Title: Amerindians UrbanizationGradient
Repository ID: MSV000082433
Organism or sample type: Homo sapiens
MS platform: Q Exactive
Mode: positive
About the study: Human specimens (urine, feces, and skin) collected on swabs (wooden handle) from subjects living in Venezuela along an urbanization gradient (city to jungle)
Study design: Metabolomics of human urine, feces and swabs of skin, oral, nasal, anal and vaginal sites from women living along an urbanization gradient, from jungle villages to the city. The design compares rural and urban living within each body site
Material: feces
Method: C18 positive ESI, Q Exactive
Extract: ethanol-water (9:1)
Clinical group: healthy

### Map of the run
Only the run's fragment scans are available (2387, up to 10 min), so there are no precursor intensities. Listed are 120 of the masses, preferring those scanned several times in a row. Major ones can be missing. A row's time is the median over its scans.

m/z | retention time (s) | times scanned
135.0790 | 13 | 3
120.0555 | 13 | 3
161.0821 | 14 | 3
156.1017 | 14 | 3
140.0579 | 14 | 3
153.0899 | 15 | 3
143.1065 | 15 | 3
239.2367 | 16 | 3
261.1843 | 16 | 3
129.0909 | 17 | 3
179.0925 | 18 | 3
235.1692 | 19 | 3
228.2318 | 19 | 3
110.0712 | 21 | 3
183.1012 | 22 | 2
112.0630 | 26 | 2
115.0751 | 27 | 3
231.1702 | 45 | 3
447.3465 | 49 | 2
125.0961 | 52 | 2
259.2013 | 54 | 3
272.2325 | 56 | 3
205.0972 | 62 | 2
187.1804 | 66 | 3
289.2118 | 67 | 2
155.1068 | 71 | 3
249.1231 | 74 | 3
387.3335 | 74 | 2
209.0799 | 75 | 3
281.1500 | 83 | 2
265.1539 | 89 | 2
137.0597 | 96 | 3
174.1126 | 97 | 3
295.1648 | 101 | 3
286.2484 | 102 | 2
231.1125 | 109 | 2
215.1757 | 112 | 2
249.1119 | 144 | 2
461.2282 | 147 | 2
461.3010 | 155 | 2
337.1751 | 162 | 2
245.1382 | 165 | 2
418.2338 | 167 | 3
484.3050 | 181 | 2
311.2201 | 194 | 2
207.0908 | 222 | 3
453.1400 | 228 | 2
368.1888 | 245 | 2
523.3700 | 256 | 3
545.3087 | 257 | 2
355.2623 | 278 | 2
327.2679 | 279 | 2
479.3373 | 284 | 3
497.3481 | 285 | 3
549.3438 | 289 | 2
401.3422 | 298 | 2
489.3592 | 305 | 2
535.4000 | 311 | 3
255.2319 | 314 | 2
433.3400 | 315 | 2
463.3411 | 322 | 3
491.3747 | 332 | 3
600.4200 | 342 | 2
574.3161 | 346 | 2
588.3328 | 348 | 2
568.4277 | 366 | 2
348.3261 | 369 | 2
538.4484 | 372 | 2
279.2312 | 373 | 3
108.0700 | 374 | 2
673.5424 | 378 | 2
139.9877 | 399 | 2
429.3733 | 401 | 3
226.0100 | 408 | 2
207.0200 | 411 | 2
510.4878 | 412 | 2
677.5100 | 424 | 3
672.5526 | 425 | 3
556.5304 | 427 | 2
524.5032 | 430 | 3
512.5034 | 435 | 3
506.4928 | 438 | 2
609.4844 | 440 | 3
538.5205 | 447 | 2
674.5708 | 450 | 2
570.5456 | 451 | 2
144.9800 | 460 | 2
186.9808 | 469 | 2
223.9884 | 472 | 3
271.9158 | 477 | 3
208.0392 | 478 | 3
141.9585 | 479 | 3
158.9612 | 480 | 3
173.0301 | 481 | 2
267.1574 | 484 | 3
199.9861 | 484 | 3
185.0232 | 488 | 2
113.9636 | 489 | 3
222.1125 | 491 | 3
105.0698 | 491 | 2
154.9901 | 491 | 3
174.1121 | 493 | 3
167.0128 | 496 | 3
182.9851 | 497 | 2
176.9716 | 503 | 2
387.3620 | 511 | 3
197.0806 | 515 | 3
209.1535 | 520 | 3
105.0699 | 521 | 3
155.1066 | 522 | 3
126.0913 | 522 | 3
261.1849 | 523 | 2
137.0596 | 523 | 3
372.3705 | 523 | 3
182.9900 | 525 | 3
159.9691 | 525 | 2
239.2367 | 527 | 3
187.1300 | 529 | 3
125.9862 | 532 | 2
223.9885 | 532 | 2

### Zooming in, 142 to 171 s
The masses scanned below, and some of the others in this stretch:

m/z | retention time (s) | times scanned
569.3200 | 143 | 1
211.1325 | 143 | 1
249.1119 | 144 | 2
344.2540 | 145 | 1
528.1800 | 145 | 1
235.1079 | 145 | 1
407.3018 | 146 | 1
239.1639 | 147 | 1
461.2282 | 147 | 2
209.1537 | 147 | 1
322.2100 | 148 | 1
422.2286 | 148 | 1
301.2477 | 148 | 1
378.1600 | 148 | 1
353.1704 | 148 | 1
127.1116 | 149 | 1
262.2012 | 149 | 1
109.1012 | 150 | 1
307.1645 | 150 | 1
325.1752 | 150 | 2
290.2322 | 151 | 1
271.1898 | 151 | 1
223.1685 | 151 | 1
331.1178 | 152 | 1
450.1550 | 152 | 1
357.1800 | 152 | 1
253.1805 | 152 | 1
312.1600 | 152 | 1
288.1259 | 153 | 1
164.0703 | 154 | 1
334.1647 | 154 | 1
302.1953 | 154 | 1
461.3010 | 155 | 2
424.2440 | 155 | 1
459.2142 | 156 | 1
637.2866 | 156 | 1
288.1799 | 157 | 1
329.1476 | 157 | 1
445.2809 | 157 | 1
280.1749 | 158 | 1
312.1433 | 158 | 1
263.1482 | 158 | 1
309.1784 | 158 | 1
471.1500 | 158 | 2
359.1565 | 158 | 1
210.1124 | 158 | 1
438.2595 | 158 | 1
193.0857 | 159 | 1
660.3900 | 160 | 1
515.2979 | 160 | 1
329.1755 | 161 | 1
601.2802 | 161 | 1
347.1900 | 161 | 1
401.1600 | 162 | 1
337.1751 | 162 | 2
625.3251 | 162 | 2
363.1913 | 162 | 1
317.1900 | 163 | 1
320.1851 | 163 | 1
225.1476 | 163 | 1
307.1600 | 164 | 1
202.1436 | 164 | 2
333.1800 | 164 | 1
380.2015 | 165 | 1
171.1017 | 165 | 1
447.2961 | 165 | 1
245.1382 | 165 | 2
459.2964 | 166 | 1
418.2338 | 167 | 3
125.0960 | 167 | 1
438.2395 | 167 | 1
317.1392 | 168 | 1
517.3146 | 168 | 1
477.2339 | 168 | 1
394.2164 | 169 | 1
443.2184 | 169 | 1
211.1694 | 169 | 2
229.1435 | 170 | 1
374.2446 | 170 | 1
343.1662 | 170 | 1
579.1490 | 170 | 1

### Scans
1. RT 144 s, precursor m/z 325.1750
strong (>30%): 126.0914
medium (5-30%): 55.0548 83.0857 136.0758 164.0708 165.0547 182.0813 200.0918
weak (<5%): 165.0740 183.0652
Ion formula probably C16H25N2O5+. Confidence 0.58.
Peaks: m/z 200.0918 C9H14NO4+ | m/z 183.0652 C9H11O4+ | m/z 182.0813 C9H12NO3+ | m/z 165.0547 C9H9O3+ | m/z 164.0708 C9H10NO2+ | m/z 136.0758 C8H10NO+ | m/z 126.0914 C7H12NO+ | m/z 83.0857 C6H11+ | m/z 55.0548 C4H7+

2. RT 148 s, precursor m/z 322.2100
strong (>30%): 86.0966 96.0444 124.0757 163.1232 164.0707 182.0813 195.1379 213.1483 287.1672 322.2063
Small ions: 86.0966 C5H12N+. No formula scored well. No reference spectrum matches.

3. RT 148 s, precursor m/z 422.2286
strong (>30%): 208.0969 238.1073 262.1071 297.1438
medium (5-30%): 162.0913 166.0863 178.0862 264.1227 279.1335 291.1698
Ion formula probably C21H32N3O6+. Confidence 0.58.
Peaks: m/z 297.1438 C14H21N2O5+ | m/z 291.1698 C16H23N2O3+ | m/z 279.1335 C14H19N2O4+ | m/z 264.1227 C14H18NO4+ | m/z 262.1071 C14H16NO4+ | m/z 238.1073 C12H16NO4+ | m/z 208.0969 C11H14NO3+ | m/z 178.0862 C10H12NO2+ | m/z 166.0863 C9H12NO2+ | m/z 162.0913 C10H12NO+
Ranked candidates for C21H31N3O6 [M+H]+: CC(OC(=O)CCN1C(=O)C2CCCCC2C1=O)C(=O)NC(=O)NC1CCCCC1: 39% | something else: 61%

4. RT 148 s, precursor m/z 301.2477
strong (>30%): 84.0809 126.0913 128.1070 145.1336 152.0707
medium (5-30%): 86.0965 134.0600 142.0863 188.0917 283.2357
Tentative formulas, best first: C16H33N2O3+ 0.80. Top candidate: [M+H]+ of C16H32N2O3. If C16H33N2O3+: assigned product ions: 152.0707 C8H10NO2+, 145.1336 C7H17N2O+, 142.0863 C7H12NO2+, 134.0600 C8H8NO+, 128.1070 C7H14NO+, 126.0913 C7H12NO+, 86.0965 C5H12N+, 84.0809 C5H10N+. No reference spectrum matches.

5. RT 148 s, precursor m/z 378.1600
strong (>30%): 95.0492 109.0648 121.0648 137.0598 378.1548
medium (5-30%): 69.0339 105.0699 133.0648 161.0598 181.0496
Small ions: 105.0699 C8H9+, 69.0339 C4H5O+. Tentative formulas, best first: C12H28NO12+ 0.37. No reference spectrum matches.

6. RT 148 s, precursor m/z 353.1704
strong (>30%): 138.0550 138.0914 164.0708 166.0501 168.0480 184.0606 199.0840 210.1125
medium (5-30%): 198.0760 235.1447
No formula scored well. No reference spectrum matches.

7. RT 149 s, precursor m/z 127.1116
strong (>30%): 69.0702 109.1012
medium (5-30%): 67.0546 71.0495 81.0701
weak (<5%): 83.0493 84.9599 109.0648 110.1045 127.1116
Ion formula C8H15O+; adduct and structure open. Confidence 1.00.
Peaks: m/z 127.1116 C8H15O+ (precursor) | m/z 109.1012 C8H13+ (loss of H2O) | m/z 83.0493 C5H7O+ (loss of C3H8) | m/z 81.0701 C6H9+ (loss of C2H6O) | m/z 71.0495 C4H7O+ (loss of C4H8) | m/z 69.0702 C5H9+ (loss of C3H6O) | m/z 67.0546 C5H7+ (loss of C3H8O)

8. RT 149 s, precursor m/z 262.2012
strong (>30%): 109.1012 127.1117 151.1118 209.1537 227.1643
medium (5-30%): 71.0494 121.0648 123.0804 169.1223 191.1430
C13H28NO4+; most likely C13H24O4 as [M+NH4]+. No structure assigned. Confidence 0.99.
Peaks: m/z 227.1643 C13H23O3+ (loss of H2O + NH3) | m/z 209.1537 C13H21O2+ (loss of 2 H2O + NH3) | m/z 191.1430 C13H19O+ | m/z 169.1223 C10H17O2+ | m/z 151.1118 C10H15O+ | m/z 127.1117 C8H15O+ | m/z 123.0804 C8H11O+ | m/z 121.0648 C8H9O+ | m/z 109.1012 C8H13+ | m/z 71.0494 C4H7O+
Ranked candidates for C13H24O4 [M+NH4]+: CC(=O)CCC(O)C1(C)CCC(C(C)(C)O)O1: 11% | something else: 89%

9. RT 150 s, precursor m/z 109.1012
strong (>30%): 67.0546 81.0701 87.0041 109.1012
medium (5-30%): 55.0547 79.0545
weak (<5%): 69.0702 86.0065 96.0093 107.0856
Ion formula C8H13+; adduct and structure open. Confidence 1.00.
Peaks: m/z 109.1012 C8H13+ (precursor) | m/z 81.0701 C6H9+ (loss of C2H4) | m/z 79.0545 C6H7+ (loss of C2H6) | m/z 67.0546 C5H7+ (loss of C3H6) | m/z 55.0547 C4H7+ (loss of C4H6)

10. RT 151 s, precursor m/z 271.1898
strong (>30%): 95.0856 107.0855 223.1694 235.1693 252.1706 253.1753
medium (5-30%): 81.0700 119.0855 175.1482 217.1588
Ion C15H27O4+; neutral C15H26O4, RDBE 3; structure open.
Peaks: m/z 252.1706 C15H24O3+• | m/z 235.1693 C15H23O2+ (loss of 2 H2O) | m/z 223.1694 C14H23O2+ (loss of CH4O2) | m/z 217.1588 C15H21O+ (loss of 3 H2O) | m/z 175.1482 C13H19+ | m/z 119.0855 C9H11+ | m/z 107.0855 C8H11+ | m/z 95.0856 C7H11+ | m/z 81.0700 C6H9+

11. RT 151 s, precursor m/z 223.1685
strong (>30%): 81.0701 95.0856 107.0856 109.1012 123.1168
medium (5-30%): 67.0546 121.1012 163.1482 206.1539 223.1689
Ion formula C14H23O2+; adduct and structure open. Confidence 1.00.
Peaks: m/z 223.1689 C14H23O2+ (precursor) | m/z 163.1482 C12H19+ (loss of C2H4O2) | m/z 123.1168 C9H15+ | m/z 109.1012 C8H13+ | m/z 107.0856 C8H11+ | m/z 95.0856 C7H11+ | m/z 81.0701 C6H9+ | m/z 67.0546 C5H7+

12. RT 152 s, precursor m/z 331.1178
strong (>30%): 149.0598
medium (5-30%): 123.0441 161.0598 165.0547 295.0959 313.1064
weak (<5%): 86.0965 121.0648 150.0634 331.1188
C18H19O6+; most likely C18H18O6 as [M+H]+. No structure assigned. Confidence 0.99. Class: Furanoid lignans.
Peaks: m/z 331.1188 C18H19O6+ (precursor) | m/z 313.1064 C18H17O5+ (loss of H2O) | m/z 295.0959 C18H15O4+ (loss of 2 H2O) | m/z 165.0547 C9H9O3+ | m/z 161.0598 C10H9O2+ | m/z 149.0598 C9H9O2+ | m/z 123.0441 C7H7O2+
Ranked candidates for C18H18O6 [M+H]+: 3,4-bis[(3,4-dihydroxyphenyl)methyl]oxolan-2-one, O=C1OCC(Cc2ccc(O)c(O)c2)C1Cc1ccc(O)c(O)c1: 13% | O=C1OCC(Cc2cc(O)cc(O)c2)C1Cc1cc(O)cc(O)c1 (in silico): 6% | something else: 81%

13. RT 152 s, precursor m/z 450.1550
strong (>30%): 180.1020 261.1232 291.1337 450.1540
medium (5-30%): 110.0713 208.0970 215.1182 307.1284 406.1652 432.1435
Mass differences fit H2O to 432.1435, CO2 to 406.1652. Tentative formulas, best first: C17H28N3O9S+ 0.31. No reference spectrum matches.

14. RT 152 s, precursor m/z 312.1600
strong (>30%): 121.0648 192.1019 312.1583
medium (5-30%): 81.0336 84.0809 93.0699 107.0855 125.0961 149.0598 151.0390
Ion formula probably C19H22NO3+. Confidence 0.55.
Peaks: m/z 312.1583 C19H22NO3+ (precursor) | m/z 192.1019 C11H14NO2+ | m/z 151.0390 C8H7O3+ | m/z 149.0598 C9H9O2+ | m/z 125.0961 C8H13O+ | m/z 121.0648 C8H9O+ | m/z 107.0855 C8H11+ | m/z 93.0699 C7H9+ | m/z 84.0809 C5H10N+ | m/z 81.0336 C5H5O+

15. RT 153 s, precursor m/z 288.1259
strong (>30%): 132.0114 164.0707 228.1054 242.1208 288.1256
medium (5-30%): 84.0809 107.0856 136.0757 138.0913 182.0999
Ion formula probably C13H22NO4S+. A better scan would help confirm this. Confidence 0.68.
Peaks: m/z 288.1256 C13H22NO4S+ (precursor) | m/z 242.1208 C12H20NO2S+ (loss of CH2O2) | m/z 228.1054 C11H18NO2S+ (loss of C2H4O2) | m/z 182.0999 C10H16NS+ | m/z 164.0707 C9H10NO2+ | m/z 138.0913 C8H12NO+ | m/z 136.0757 C8H10NO+ | m/z 132.0114 C4H6NO2S+ | m/z 107.0856 C8H11+ | m/z 84.0809 C5H10N+

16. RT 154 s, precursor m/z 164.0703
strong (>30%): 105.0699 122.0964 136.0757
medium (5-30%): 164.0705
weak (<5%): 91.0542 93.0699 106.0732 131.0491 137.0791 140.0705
Ion formula C9H10NO2+; adduct and structure open. Confidence 1.00.
Peaks: m/z 164.0705 C9H10NO2+ (precursor) | m/z 136.0757 C8H10NO+ (loss of CO) | m/z 105.0699 C8H9+ (loss of CHNO2)
Ranked candidates for C9H11NO3 [M+H-H2O]+: Tyrosine, NC(Cc1ccc(O)cc1)C(=O)O: 29% | something else: 71%

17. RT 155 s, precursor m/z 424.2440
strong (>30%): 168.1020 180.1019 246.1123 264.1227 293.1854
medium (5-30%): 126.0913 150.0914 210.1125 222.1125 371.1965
Ion formula probably C21H34N3O6+. Confidence 0.62.
Peaks: m/z 371.1965 C21H27N2O4+ (loss of 2 H2O + NH3) | m/z 293.1854 C16H25N2O3+ | m/z 264.1227 C14H18NO4+ | m/z 246.1123 C14H16NO3+ | m/z 222.1125 C12H16NO3+ | m/z 210.1125 C11H16NO3+ | m/z 180.1019 C10H14NO2+ | m/z 168.1020 C9H14NO2+ | m/z 150.0914 C9H12NO+ | m/z 126.0913 C7H12NO+

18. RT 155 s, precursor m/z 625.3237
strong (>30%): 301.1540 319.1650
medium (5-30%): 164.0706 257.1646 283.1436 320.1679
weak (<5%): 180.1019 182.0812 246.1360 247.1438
Ion formula probably C33H45N4O8+. A better scan would help confirm this. Confidence 0.67.
Peaks: m/z 319.1650 C17H23N2O4+ | m/z 301.1540 C17H21N2O3+ | m/z 283.1436 C17H19N2O2+ | m/z 257.1646 C16H21N2O+ | m/z 164.0706 C9H10NO2+

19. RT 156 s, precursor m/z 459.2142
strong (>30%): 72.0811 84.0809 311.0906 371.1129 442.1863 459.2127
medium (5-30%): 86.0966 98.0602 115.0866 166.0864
Ion formula probably C24H31N2O7+. Confidence 0.59.
Peaks: m/z 459.2127 C24H31N2O7+ (precursor) | m/z 442.1863 C24H28NO7+ (loss of NH3) | m/z 371.1129 C20H19O7+ (loss of C4H12N2) | m/z 311.0906 C18H15O5+ | m/z 166.0864 C9H12NO2+ | m/z 115.0866 C5H11N2O+ | m/z 98.0602 C5H8NO+ | m/z 86.0966 C5H12N+ | m/z 84.0809 C5H10N+ | m/z 72.0811 C4H10N+

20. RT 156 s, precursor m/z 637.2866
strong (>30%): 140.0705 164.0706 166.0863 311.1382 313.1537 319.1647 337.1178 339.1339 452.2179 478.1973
C33H41N4O9+; most likely C33H40N4O9 as [M+H]+. No structure assigned. Confidence 0.89.
Peaks: m/z 478.1973 C26H28N3O6+ | m/z 452.2179 C25H30N3O5+ | m/z 339.1339 C19H19N2O4+ | m/z 337.1178 C19H17N2O4+ | m/z 319.1647 C17H23N2O4+ | m/z 313.1537 C18H21N2O3+ | m/z 311.1382 C18H19N2O3+ | m/z 166.0863 C9H12NO2+ | m/z 164.0706 C9H10NO2+ | m/z 140.0705 C7H10NO2+
Ranked candidates for C33H40N4O9 [M+H]+: CC1=C(CCC(=O)O)C(=Cc2[nH]c(CC3NC(=O)C(C(O)CO)=C3C)c(C)c2CCC(=O)O)N=C1C=C1NC(=O)C(C)=C1CCO (in silico): 6% | Cc1c(C=O)[nH]c(Cc2[nH]c3c(c2C)C(=O)C(C(=O)O)C3c2[nH]c(CC3NC(=O)C(CO)C3C)c(C)c2CCC(=O)O)c1CCO (in silico): 5% | something else: 89%

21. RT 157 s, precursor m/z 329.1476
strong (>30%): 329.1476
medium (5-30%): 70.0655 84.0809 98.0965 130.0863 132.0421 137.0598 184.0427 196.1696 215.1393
Ion formula probably C16H22N2NaO4+. Another ion of the same compound would help confirm this. Confidence 0.82.
Peaks: m/z 329.1476 C16H22N2NaO4+ (precursor) | m/z 215.1393 C10H19N2O3+ | m/z 137.0598 C8H9O2+ | m/z 132.0421 C6H7NNaO+ | m/z 130.0863 C6H12NO2+ | m/z 98.0965 C6H12N+ | m/z 84.0809 C5H10N+ | m/z 70.0655 C4H8N+

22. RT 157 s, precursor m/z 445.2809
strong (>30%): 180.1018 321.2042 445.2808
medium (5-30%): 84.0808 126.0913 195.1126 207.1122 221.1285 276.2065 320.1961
Small ions: 84.0808 C5H10N+. Tentative formulas, best first: C24H37N4O4+ 0.08. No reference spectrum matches.

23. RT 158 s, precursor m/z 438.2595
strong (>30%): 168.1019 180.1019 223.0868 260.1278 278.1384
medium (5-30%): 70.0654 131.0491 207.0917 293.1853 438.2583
Ion formula probably C22H36N3O6+. Confidence 0.70.
Peaks: m/z 438.2583 C22H36N3O6+ (precursor) | m/z 293.1853 C16H25N2O3+ | m/z 278.1384 C15H20NO4+ | m/z 260.1278 C15H18NO3+ | m/z 223.0868 C14H11N2O+ | m/z 207.0917 C14H11N2+ | m/z 180.1019 C10H14NO2+ | m/z 168.1019 C9H14NO2+ | m/z 131.0491 C9H7O+ | m/z 70.0654 C4H8N+

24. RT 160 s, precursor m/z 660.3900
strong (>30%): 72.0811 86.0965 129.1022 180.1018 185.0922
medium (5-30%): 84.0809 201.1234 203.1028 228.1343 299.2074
Small ions: 86.0965 C5H12N+, 84.0809 C5H10N+, 72.0811 C4H10N+. No formula scored well. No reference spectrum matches.

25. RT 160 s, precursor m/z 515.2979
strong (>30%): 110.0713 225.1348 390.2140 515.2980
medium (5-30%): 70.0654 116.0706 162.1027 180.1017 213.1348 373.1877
Small ions: 116.0706 C5H10NO2+, 70.0654 C4H8N+. No formula scored well. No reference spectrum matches.

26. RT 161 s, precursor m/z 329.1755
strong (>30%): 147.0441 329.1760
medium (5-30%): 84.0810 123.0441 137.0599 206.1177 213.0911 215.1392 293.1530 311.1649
Mass differences fit H2O to 311.1649. Small ions: 84.0810 C5H10N+. No formula scored well. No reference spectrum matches.

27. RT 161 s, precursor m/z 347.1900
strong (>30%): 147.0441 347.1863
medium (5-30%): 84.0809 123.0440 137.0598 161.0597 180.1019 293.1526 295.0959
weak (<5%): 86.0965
Small ions: 84.0809 C5H10N+. Tentative formulas, best first: C19H28N2O2P+ 0.13. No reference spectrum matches.

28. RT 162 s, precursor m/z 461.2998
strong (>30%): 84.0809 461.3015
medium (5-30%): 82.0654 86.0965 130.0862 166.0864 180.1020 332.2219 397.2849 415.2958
Mass differences fit CH2O2 to 415.2958. Tentative formulas, best first: C26H41N2O5+ 0.90. Top candidate: [M+H]+ of C26H40N2O5. If C26H41N2O5+: fragment formulas: 415.2958 C25H39N2O3+, 397.2849 C25H37N2O2+, 332.2219 C20H30NO3+, 180.1020 C10H14NO2+, 166.0864 C9H12NO2+, 130.0862 C6H12NO2+, 86.0965 C5H12N+, 84.0809 C5H10N+, 82.0654 C5H8N+. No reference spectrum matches.

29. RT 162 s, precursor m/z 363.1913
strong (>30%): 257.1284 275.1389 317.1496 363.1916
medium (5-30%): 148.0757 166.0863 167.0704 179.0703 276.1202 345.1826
C19H27N2O5+; most likely C19H26N2O5 as [M+H]+. No structure assigned. Confidence 0.77.
Peaks: m/z 363.1916 C19H27N2O5+ (precursor) | m/z 345.1826 C19H25N2O4+ (loss of H2O) | m/z 317.1496 C17H21N2O4+ (loss of C2H6O) | m/z 275.1389 C15H19N2O3+ (loss of C4H8O2) | m/z 257.1284 C15H17N2O2+ | m/z 179.0703 C10H11O3+ | m/z 167.0704 C9H11O3+ | m/z 166.0863 C9H12NO2+ | m/z 148.0757 C9H10NO+

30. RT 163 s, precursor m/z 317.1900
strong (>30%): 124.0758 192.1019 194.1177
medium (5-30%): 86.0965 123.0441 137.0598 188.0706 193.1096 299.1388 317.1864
Small ions: 86.0965 C5H12N+. No formula scored well. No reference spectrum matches.

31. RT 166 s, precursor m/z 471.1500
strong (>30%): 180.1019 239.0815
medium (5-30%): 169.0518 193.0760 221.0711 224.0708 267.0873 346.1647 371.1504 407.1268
No formula scored well. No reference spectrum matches.

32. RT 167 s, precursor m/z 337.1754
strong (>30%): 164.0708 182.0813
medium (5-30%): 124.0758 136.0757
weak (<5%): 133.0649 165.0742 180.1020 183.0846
Ion formula probably C17H25N2O5+. Another ion of the same compound would help confirm this. Confidence 0.83.
Peaks: m/z 182.0813 C9H12NO3+ | m/z 164.0708 C9H10NO2+ | m/z 136.0757 C8H10NO+ | m/z 124.0758 C7H10NO+

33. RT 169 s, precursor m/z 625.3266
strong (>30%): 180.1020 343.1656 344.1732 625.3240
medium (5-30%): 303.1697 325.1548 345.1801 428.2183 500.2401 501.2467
No formula scored well. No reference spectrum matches.

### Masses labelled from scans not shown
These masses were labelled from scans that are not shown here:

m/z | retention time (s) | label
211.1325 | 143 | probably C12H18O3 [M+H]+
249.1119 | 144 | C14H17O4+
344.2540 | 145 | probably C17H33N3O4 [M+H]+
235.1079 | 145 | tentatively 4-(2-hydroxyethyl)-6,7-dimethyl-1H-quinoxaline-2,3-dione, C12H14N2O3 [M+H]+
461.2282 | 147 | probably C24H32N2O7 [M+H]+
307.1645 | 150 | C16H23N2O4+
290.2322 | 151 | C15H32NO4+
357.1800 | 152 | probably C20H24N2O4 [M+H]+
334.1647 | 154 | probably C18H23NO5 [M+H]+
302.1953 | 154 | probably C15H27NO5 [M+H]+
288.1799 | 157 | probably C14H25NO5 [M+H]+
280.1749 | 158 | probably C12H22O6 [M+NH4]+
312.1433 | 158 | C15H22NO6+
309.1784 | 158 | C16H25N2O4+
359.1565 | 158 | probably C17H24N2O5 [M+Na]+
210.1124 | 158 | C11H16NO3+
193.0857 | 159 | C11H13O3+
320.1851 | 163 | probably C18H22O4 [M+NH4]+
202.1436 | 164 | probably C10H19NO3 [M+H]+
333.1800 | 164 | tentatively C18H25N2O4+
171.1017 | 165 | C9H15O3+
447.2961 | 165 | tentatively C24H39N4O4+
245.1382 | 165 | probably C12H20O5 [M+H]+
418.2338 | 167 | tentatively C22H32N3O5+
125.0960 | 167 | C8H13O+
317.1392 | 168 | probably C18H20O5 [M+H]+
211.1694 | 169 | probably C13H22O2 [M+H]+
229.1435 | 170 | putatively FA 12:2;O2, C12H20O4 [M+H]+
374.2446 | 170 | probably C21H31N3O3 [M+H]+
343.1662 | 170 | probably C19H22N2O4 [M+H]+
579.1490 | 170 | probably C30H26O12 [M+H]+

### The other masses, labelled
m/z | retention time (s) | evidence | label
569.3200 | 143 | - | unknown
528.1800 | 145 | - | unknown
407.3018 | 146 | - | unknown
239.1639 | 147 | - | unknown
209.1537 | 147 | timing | probably [M+H-2H2O]+ of the molecule that gives 262.2012 (C13H24O4)
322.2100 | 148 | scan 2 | unknown
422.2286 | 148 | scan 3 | tentatively C21H32N3O6+
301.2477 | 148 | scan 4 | unknown
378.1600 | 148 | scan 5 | unknown
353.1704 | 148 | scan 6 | unknown
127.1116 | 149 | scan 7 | C8H15O+
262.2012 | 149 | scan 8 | probably C13H24O4 [M+NH4]+
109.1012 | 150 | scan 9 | C8H13+
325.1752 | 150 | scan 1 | tentatively C16H25N2O5+
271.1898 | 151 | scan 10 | C15H27O4+
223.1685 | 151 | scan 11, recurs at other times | C14H23O2+ (perhaps background, or a peak's tail)
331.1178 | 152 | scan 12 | probably C18H18O6 [M+H]+
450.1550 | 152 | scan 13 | unknown
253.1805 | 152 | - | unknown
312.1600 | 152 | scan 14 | tentatively C19H22NO3+
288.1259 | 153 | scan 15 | tentatively C13H22NO4S+
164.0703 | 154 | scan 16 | C9H10NO2+
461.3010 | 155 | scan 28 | unknown
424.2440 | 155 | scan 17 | tentatively C21H34N3O6+
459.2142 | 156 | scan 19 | tentatively C24H31N2O7+
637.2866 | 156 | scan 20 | probably C33H40N4O9 [M+H]+
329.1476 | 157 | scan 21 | tentatively C16H22N2NaO4+
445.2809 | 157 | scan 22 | unknown
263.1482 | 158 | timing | probably [M+H]+ of the molecule that gives 280.1749 (C12H22O6)
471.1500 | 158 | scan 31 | unknown
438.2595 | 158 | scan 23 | tentatively C22H36N3O6+
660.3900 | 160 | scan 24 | unknown
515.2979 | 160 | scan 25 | unknown
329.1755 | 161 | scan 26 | unknown
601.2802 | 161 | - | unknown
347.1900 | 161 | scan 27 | unknown
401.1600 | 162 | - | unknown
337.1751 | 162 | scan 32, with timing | probably [M+H]+ of the molecule that gives 359.1565 (C17H24N2O5)
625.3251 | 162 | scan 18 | tentatively C33H45N4O8+
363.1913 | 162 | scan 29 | probably C19H26N2O5 [M+H]+
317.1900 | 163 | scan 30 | unknown
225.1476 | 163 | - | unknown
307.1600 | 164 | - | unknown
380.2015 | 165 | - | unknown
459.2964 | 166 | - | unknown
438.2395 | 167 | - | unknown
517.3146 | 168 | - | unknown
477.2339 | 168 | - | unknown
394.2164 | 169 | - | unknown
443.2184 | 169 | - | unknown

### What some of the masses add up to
- At 149 s, 2 masses probably come from one molecule, C13H24O4: 262.2012 [M+NH4]+ and 209.1537 [M+H-2H2O]+.
- At 158 s, 2 masses probably come from one molecule, C12H22O6: 280.1749 [M+NH4]+ and 263.1482 [M+H]+.
- At 158 s, 2 masses probably come from one molecule, C17H24N2O5: 359.1565 [M+Na]+ and 337.1751 [M+H]+.